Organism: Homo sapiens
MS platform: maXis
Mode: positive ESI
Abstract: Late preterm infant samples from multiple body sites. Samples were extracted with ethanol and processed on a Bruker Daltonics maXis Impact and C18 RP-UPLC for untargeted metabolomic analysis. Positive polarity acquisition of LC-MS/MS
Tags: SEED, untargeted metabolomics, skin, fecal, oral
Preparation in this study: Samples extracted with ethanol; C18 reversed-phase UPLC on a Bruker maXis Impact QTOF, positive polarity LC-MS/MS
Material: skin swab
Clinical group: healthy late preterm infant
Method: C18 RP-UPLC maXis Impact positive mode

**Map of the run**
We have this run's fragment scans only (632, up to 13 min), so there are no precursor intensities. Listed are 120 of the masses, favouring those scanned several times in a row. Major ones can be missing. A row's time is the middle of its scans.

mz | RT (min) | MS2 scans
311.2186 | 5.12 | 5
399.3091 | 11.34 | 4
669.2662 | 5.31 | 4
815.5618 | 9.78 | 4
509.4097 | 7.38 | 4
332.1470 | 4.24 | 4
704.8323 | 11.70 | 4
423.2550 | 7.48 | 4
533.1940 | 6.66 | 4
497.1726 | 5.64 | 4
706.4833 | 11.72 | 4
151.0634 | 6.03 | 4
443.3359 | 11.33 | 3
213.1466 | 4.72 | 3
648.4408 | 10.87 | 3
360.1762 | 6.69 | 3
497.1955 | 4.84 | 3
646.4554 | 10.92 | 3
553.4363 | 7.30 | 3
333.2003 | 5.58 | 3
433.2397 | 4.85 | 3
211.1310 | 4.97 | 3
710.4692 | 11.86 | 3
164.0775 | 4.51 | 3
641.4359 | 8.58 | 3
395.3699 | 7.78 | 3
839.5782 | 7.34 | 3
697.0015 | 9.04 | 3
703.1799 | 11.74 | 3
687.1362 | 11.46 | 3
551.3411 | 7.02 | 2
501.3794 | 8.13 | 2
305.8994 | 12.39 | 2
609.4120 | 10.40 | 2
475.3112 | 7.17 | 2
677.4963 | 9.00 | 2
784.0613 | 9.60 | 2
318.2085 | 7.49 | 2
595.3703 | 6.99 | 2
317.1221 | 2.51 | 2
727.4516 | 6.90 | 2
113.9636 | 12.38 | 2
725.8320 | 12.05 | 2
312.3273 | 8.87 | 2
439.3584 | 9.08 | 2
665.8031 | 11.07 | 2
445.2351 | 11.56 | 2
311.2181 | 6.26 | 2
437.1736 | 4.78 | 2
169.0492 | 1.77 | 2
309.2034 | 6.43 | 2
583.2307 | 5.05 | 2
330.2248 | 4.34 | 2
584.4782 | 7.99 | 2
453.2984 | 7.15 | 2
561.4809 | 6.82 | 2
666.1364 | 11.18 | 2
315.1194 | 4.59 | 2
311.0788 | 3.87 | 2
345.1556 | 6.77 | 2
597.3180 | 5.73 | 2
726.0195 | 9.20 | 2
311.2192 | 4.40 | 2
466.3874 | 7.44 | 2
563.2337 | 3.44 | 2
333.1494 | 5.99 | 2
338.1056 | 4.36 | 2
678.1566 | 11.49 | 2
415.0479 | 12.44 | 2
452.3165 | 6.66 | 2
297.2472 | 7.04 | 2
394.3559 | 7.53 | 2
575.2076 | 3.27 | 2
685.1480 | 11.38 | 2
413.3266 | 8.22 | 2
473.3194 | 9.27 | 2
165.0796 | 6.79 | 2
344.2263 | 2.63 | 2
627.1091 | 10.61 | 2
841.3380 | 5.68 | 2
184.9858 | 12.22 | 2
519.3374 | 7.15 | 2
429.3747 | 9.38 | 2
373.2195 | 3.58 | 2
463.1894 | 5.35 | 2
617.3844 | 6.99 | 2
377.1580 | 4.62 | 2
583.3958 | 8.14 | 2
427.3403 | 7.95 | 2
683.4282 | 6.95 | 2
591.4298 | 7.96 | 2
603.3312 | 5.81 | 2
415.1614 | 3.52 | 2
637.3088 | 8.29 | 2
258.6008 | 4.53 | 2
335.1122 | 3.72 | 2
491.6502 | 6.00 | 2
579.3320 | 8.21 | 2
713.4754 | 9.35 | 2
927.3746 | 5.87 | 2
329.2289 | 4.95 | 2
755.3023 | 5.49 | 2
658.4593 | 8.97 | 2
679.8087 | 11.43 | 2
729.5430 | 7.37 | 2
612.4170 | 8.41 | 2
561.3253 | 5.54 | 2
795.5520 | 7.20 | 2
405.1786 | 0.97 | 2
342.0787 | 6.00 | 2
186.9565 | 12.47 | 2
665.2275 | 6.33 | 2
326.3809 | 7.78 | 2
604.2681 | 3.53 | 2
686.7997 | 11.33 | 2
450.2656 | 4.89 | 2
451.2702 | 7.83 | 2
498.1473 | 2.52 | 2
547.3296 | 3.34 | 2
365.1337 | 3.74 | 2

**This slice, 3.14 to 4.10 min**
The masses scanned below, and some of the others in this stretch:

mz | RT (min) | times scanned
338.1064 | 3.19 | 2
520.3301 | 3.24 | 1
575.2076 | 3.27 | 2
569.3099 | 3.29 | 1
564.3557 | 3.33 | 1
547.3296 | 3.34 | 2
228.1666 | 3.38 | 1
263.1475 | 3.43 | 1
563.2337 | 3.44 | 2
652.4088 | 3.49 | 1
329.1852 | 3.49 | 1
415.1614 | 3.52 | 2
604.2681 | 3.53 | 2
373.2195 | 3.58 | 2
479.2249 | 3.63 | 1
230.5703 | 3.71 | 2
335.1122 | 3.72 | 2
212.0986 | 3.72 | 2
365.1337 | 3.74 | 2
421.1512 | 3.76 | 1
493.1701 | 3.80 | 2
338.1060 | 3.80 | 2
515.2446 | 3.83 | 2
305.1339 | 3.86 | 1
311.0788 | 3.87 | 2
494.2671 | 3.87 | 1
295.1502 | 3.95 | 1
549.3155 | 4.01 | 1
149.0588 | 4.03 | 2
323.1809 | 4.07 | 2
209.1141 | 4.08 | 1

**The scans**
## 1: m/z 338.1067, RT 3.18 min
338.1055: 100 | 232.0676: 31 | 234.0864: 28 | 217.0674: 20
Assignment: Ion formula probably C18H18NaO5+. What was isolated is the M+1 isotope of that ion.

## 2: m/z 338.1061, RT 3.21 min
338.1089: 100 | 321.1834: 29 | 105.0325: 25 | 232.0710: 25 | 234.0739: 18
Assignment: Ion formula probably C18H18NaO5+. What was isolated is the M+1 isotope of that ion. Estimated probability 0.66.

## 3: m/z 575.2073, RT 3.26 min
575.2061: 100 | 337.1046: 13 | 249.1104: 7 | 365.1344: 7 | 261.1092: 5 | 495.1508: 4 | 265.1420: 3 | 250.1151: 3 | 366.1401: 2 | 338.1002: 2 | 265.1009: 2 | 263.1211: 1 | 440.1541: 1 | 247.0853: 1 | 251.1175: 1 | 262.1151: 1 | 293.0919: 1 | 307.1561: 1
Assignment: [M+Na]+ of C27H36O12; probably Lyoniside, COc1cc(C2c3c(cc(OC)c(O)c3OC)CC(CO)C2COC2OCC(O)C(O)C2O)cc(OC)c1O or a near isomer. This scan alone may not settle the call. Estimated probability 0.73.
Structure candidates for C27H36O12 [M+Na]+, most likely first: 0.21 Lyoniside, COc1cc(C2c3c(cc(OC)c(O)c3OC)CC(CO)C2COC2OCC(O)C(O)C2O)cc(OC)c1O; 0.04 COc1cc(C2c3c(cc(OC)c(OC4OCC(O)C(O)C4O)c3OC)CC(CO)C2CO)cc(OC)c1O; 0.75 none of these
Annotated peaks: 261.1092 C13H18NaO4+; 307.1561 C17H23O5+; 337.1046 C18H18NaO5+; 365.1344 C20H22NaO5+; 575.2061 C27H36NaO12+ precursor

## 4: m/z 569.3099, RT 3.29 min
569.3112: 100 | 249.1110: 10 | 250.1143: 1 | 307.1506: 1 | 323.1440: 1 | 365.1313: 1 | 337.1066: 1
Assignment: [M+Na]+ of C24H50O13, probably dodecaethylene glycol, OCCOCCOCCOCCOCCOCCOCCOCCOCCOCCOCCOCCO. This ion alone may not settle the call. Estimated probability 0.74.
Annotated peaks: 365.1313 C11H25O13+; 569.3112 C24H50NaO13+ precursor

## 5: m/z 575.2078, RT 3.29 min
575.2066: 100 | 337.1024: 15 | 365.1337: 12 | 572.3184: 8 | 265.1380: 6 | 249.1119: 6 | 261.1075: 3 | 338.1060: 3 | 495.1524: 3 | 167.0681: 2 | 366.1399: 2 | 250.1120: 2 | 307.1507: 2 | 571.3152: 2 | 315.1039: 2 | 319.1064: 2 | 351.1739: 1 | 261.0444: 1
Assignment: [M+Na]+ of C27H36O12; probably Lyoniside, COc1cc(C2c3c(cc(OC)c(O)c3OC)CC(CO)C2COC2OCC(O)C(O)C2O)cc(OC)c1O or a near isomer. This scan alone may not settle the call. Estimated probability 0.74.
Structure candidates for C27H36O12 [M+Na]+, most likely first: 0.23 Lyoniside, COc1cc(C2c3c(cc(OC)c(O)c3OC)CC(CO)C2COC2OCC(O)C(O)C2O)cc(OC)c1O; 0.04 COc1cc(C2c3c(cc(OC)c(OC4OCC(O)C(O)C4O)c3OC)CC(CO)C2CO)cc(OC)c1O; 0.73 none of these
Annotated peaks: 167.0681 C7H12NaO3+; 261.0444 C6H13O11+; 261.1075 C13H18NaO4+; 319.1064 C13H19O9+; 337.1024 C18H18NaO5+; 365.1337 C20H22NaO5+; 575.2066 C27H36NaO12+ precursor

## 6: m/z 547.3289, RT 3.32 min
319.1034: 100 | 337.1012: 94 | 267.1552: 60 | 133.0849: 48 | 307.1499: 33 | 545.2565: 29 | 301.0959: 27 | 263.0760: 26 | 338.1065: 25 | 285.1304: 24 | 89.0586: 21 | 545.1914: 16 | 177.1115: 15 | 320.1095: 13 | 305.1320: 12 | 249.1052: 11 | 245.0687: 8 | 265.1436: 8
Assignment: Appears at about the same time as scan 4, and the two masses fit one molecule, C24H50O13, as [M+Na]+ there and [M+H]+ here. So this ion is probably C24H51O13+.

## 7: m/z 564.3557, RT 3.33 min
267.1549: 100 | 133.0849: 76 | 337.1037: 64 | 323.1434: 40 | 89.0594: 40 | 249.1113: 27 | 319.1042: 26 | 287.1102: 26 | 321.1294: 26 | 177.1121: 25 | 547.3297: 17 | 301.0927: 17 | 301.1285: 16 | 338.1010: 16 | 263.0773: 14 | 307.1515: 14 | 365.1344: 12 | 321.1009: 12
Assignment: Comes out with scan 4, and the two masses fit one molecule, C24H50O13, as [M+Na]+ there and [M+NH4]+ here. [M+NH4]+ of C24H50O13, probably dodecaethylene glycol, OCCOCCOCCOCCOCCOCCOCCOCCOCCOCCOCCOCCO.

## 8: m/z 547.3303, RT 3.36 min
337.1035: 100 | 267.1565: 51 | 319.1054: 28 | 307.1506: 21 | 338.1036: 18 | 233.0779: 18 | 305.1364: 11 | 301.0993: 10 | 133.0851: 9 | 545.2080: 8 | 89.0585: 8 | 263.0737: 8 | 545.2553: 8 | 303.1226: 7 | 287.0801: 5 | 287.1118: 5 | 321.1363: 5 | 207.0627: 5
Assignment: Appears at about the same time as scan 4, and together they fit one molecule, C24H50O13, as [M+Na]+ there and [M+H]+ here. So this ion is probably C24H51O13+.

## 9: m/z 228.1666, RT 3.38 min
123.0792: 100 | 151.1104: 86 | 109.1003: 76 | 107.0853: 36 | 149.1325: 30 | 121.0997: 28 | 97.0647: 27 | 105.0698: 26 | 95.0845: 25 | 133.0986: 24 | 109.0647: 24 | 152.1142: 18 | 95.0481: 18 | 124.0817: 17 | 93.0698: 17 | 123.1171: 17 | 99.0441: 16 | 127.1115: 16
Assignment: C13H23O3+; most likely C13H22O3 as [M+H]+. No structure assigned. What was isolated is the M+1 isotope of that ion. Estimated probability 0.74.

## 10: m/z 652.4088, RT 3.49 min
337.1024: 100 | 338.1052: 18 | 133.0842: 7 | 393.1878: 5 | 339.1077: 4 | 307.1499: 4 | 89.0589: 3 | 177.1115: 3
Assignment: Ion formula probably C28H62NO15+.

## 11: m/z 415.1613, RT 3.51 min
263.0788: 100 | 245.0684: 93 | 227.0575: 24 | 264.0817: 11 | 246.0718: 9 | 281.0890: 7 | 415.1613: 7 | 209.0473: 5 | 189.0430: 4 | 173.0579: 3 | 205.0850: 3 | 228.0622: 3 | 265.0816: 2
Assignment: Ion formula probably C19H27O10+. Possibly formed in the source. Estimated probability 0.56.
Annotated peaks: 209.0473 C10H9O5+; 227.0575 C10H11O6+; 245.0684 C10H13O7+; 263.0788 C10H15O8+; 281.0890 C10H17O9+; 415.1613 C19H27O10+ precursor

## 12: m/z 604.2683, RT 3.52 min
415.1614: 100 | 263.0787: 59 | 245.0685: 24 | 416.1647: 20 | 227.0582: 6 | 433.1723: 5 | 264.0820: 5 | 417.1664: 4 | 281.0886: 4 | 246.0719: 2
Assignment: C30H39N5NaO7+; most likely C30H39N5O7 as [M+Na]+. No structure assigned. This ion alone may not settle the call. Estimated probability 0.74.

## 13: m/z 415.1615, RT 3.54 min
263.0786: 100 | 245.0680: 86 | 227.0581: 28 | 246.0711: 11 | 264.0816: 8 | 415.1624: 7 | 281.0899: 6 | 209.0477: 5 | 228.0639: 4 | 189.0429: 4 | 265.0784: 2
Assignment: Ion formula probably C19H27O10+. Possibly formed in the source. Estimated probability 0.64.
Annotated peaks: 227.0581 C10H11O6+; 245.0680 C10H13O7+; 263.0786 C10H15O8+; 281.0899 C10H17O9+; 415.1624 C19H27O10+ precursor

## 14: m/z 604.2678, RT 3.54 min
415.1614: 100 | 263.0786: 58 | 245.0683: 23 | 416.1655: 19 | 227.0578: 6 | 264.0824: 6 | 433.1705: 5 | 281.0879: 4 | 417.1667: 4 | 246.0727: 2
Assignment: Ion formula probably C30H39N5NaO7+. This ion alone may not settle the call. Estimated probability 0.73.

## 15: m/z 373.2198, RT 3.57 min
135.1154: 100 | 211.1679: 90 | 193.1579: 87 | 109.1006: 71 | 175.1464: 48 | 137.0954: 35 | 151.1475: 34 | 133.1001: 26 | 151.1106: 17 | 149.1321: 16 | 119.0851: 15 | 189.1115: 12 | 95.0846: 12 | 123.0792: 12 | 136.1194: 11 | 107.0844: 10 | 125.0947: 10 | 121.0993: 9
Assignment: C19H33O7+; most likely C19H32O7 as [M+H]+. No structure assigned. Estimated probability 0.96.
Structure candidates for C19H32O7 [M+H]+, most likely first: 0.12 CC1=CC(=O)CC(C)(C)C1CCC(C)OC1OC(CO)C(O)C(O)C1O; 0.88 none of these
Annotated peaks: 95.0846 C7H11+; 107.0844 C8H11+; 109.1006 C8H13+; 119.0851 C9H11+; 123.0792 C8H11O+; 125.0947 C8H13O+; 133.1001 C10H13+; 135.1154 C10H15+; 137.0954 C9H13O+; 149.1321 C11H17+; 151.1106 C10H15O+; 151.1475 C11H19+; 175.1464 C13H19+; 189.1115 C9H17O4+; 193.1579 C13H21O+; 211.1679 C13H23O2+

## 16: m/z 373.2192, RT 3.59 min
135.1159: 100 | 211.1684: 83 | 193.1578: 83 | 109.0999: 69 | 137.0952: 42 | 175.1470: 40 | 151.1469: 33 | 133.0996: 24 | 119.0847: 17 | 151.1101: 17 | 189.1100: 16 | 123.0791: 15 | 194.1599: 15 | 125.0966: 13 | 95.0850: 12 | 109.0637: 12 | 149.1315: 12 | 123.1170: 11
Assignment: C19H33O7+; most likely C19H32O7 as [M+H]+. No structure assigned. Estimated probability 0.96. Class: Fatty Acyls.
Structure candidates for C19H32O7 [M+H]+, most likely first: 0.12 CC1=CC(=O)CC(C)(C)C1CCC(C)OC1OC(CO)C(O)C(O)C1O; 0.88 none of these
Annotated peaks: 95.0850 C7H11+; 109.0637 C7H9O+; 109.0999 C8H13+; 119.0847 C9H11+; 123.0791 C8H11O+; 123.1170 C9H15+; 125.0966 C8H13O+; 133.0996 C10H13+; 135.1159 C10H15+; 137.0952 C9H13O+; 149.1315 C11H17+; 151.1469 C11H19+; 175.1470 C13H19+; 193.1578 C13H21O+; 211.1684 C13H23O2+

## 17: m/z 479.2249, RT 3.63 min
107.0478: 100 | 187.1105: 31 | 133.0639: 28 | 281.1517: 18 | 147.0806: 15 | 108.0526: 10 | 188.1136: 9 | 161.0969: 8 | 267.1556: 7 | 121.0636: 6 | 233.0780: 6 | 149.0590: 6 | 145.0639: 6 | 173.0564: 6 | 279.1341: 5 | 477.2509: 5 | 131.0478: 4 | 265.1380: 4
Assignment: [M+H]+ of C25H34O9; a weak lead is OCC1OC(OC(CCc2ccc(O)cc2)CC(O)CCc2ccc(O)cc2)C(O)C(O)C1O or something close to it. Estimated probability 0.51.
Structure candidates for C25H34O9 [M+H]+, most likely first: 0.24 OCC1OC(OC(CCc2ccc(O)cc2)CC(O)CCc2ccc(O)cc2)C(O)C(O)C1O; 0.76 none of these
Annotated peaks: 107.0478 C7H7O+; 121.0636 C8H9O+; 131.0478 C9H7O+; 133.0639 C9H9O+; 145.0639 C10H9O+; 147.0806 C10H11O+; 149.0590 C9H9O2+; 161.0969 C11H13O+; 187.1105 C13H15O+; 281.1517 C19H21O2+

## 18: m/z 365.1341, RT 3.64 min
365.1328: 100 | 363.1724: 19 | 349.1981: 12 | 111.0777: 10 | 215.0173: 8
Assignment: Ion formula probably C20H22NaO5+. This scan alone may not settle the call.

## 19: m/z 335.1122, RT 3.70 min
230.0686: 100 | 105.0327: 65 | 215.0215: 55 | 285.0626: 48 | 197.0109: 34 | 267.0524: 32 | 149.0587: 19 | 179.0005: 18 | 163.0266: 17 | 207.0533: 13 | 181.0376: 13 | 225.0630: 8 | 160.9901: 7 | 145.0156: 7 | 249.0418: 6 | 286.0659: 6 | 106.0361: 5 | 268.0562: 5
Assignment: Likely metal adduct ion. Estimated probability 0.52.

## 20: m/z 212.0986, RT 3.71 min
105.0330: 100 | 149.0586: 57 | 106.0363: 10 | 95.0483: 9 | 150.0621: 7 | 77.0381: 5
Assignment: Tentatively 2-(2-Hydroxyethoxy)ethyl benzoate, O=C(OCCOCCO)c1ccccc1 (C11H14O4, [M+H]+). What was isolated is the M+1 isotope of that ion. Estimated probability 0.62.

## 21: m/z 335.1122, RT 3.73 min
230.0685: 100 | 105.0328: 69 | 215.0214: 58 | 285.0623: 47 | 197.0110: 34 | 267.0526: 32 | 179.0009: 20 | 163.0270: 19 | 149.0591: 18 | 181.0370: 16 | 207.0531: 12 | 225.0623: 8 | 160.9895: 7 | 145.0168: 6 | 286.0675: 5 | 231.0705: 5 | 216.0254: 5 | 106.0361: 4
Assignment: Likely metal adduct ion. Estimated probability 0.52.

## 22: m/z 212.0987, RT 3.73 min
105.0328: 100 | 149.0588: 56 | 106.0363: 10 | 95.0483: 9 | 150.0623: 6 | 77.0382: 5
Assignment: Tentatively 2-(2-Hydroxyethoxy)ethyl benzoate, O=C(OCCOCCO)c1ccccc1 (C11H14O4, [M+H]+). Estimated probability 0.64. Class: Benzene and substituted derivatives. What was isolated is the M+1 isotope of that ion.

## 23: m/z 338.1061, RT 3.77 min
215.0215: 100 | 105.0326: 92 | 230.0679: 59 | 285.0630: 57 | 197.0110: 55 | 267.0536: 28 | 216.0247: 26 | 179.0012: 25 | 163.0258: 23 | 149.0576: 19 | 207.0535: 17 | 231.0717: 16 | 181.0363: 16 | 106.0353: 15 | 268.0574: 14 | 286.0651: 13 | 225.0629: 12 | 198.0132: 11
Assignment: Ion formula probably C18H18NaO5+. What was isolated is the M+1 isotope of that ion.

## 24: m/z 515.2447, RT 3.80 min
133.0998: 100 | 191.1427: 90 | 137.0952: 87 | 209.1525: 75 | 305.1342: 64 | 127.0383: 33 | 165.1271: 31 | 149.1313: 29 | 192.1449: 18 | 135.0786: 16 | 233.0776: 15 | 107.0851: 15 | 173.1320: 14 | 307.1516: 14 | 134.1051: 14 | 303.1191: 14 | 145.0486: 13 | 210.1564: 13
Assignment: C25H39O11+; most likely C25H38O11 as [M+H]+. No structure assigned. Estimated probability 0.84.
Annotated peaks: 107.0851 C8H11+; 127.0383 C6H7O3+; 133.0998 C10H13+; 137.0952 C9H13O+; 145.0486 C6H9O4+; 149.1313 C11H17+; 165.1271 C11H17O+; 173.1320 C13H17+; 191.1427 C13H19O+; 209.1525 C13H21O2+; 307.1516 C17H23O5+

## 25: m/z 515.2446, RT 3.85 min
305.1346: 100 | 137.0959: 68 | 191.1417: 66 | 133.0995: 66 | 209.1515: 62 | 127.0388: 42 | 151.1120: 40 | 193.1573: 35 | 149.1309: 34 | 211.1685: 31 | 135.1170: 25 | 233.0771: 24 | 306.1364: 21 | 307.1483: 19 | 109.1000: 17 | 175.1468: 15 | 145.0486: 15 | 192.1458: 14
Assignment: C25H39O11+; most likely C25H38O11 as [M+H]+. No structure assigned. Estimated probability 0.81.
Annotated peaks: 109.1000 C8H13+; 127.0388 C6H7O3+; 133.0995 C10H13+; 135.1170 C10H15+; 137.0959 C9H13O+; 145.0486 C6H9O4+; 149.1309 C11H17+; 151.1120 C10H15O+; 175.1468 C13H19+; 191.1417 C13H19O+; 193.1573 C13H21O+; 209.1515 C13H21O2+; 211.1685 C13H23O2+

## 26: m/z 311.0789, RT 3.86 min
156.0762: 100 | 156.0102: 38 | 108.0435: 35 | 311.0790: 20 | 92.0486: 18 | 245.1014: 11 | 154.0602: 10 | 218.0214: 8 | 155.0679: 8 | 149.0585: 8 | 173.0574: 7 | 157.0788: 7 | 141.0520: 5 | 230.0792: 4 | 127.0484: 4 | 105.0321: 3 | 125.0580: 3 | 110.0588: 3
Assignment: [M+H]+ of C12H14N4O4S, probably Sulfadimethoxine, COc1cc(NS(=O)(=O)c2ccc(N)cc2)nc(OC)n1. This scan alone may not settle the call. Estimated probability 0.73.
Structure candidates for C12H14N4O4S [M+H]+, most likely first: 0.73 Sulfadimethoxine, COc1cc(NS(=O)(=O)c2ccc(N)cc2)nc(OC)n1; 0.08 sulphamoprine, COc1cc(OC)nc(NS(=O)(=O)c2ccc(N)cc2)n1; 0.05 Sulfadoxine, COc1ncnc(NS(=O)(=O)c2ccc(N)cc2)c1OC; 0.14 none of these
Annotated peaks: 92.0486 C6H6N+ (piece *c1ccc(N)cc1); 108.0435 C6H6NO+; 154.0602 C6H8N3O2+ (piece *Nc1cc(OC)nc(OC)n1); 156.0762 C6H10N3O2+ (piece *Nc1cc(OC)nc(OC)n1); 173.0574 C6H9N2O4+; 245.1014 C12H13N4O2+; 311.0790 C12H15N4O4S+ precursor

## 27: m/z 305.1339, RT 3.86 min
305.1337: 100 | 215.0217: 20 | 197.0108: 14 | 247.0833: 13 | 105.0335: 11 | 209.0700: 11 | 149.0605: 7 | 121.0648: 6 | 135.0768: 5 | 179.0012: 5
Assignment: Ion formula probably C15H22NaO5+. This scan alone may not settle the call.

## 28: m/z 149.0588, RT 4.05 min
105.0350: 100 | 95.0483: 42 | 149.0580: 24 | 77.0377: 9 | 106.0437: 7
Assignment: The ion is C9H9O2+. Estimated probability 0.99.
Structure candidates, most likely first: 0.24 2-Hydroxyethyl benzoate, O=C(OCCO)c1ccccc1 as [M+H-H2O]+; 0.16 Vinyl benzoate, C=COC(=O)c1ccccc1 as [M+H]+; 0.60 none of these
Annotated peaks: 77.0377 C6H5+; 95.0483 C6H7O+; 105.0350 C7H5O+

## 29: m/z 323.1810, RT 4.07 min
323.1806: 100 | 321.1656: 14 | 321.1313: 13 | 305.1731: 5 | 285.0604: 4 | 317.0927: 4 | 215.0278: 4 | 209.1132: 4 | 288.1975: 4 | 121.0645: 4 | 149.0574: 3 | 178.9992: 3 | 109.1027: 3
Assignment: The ion is C16H28NaO5+. This scan alone may not settle the call.

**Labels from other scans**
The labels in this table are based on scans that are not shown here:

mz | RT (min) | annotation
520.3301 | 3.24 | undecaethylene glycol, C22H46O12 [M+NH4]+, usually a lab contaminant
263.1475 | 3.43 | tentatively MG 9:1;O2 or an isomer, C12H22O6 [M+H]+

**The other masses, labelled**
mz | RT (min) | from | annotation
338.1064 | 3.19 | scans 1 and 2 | perhaps an isotope peak of C18H18NaO5+
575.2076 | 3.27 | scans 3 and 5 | likely Lyoniside or an isomer, C27H36O12 [M+Na]+
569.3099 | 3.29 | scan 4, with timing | probably [M+Na]+ of the molecule that gives 564.3557 (likely dodecaethylene glycol), usually a lab contaminant
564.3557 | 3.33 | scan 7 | likely dodecaethylene glycol, C24H50O13 [M+NH4]+, usually a lab contaminant
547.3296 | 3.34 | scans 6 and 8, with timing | probably [M+H]+ of the molecule that gives 564.3557 (likely dodecaethylene glycol), usually a lab contaminant
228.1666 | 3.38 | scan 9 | perhaps an isotope peak of C13H23O3+
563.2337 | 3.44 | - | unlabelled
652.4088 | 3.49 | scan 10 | tentatively C28H62NO15+
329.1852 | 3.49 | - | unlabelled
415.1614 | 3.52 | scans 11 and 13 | tentatively C19H27O10+
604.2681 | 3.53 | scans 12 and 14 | probably C30H39N5O7 [M+Na]+
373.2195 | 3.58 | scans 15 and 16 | probably C19H32O7 [M+H]+
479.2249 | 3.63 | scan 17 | tentatively OCC1OC(OC(CCc2ccc(O)cc2)CC(O)CCc2ccc(O)cc2)C(O)C(O)C1O or an isomer, C25H34O9 [M+H]+
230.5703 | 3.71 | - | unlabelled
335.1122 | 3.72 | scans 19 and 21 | probably a metal adduct ion
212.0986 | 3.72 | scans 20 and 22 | perhaps an isotope peak of C11H15O4+
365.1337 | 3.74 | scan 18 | tentatively C20H22NaO5+
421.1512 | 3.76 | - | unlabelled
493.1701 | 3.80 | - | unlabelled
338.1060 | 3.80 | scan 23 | perhaps an isotope peak of C18H18NaO5+
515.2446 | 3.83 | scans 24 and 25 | probably C25H38O11 [M+H]+
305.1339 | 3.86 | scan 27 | tentatively C15H22NaO5+
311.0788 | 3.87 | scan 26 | likely Sulfadimethoxine, C12H14N4O4S [M+H]+, often an added standard
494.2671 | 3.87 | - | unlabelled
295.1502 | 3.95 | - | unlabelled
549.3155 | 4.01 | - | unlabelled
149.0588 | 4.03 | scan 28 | C9H9O2+
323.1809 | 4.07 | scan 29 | probably C16H28NaO5+
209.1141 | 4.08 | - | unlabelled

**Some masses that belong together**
- At 3.33 min, 3 masses probably come from one molecule, likely dodecaethylene glycol (C24H50O13), usually a lab contaminant: 564.3557 [M+NH4]+, 547.3296 [M+H]+ and 569.3099 [M+Na]+.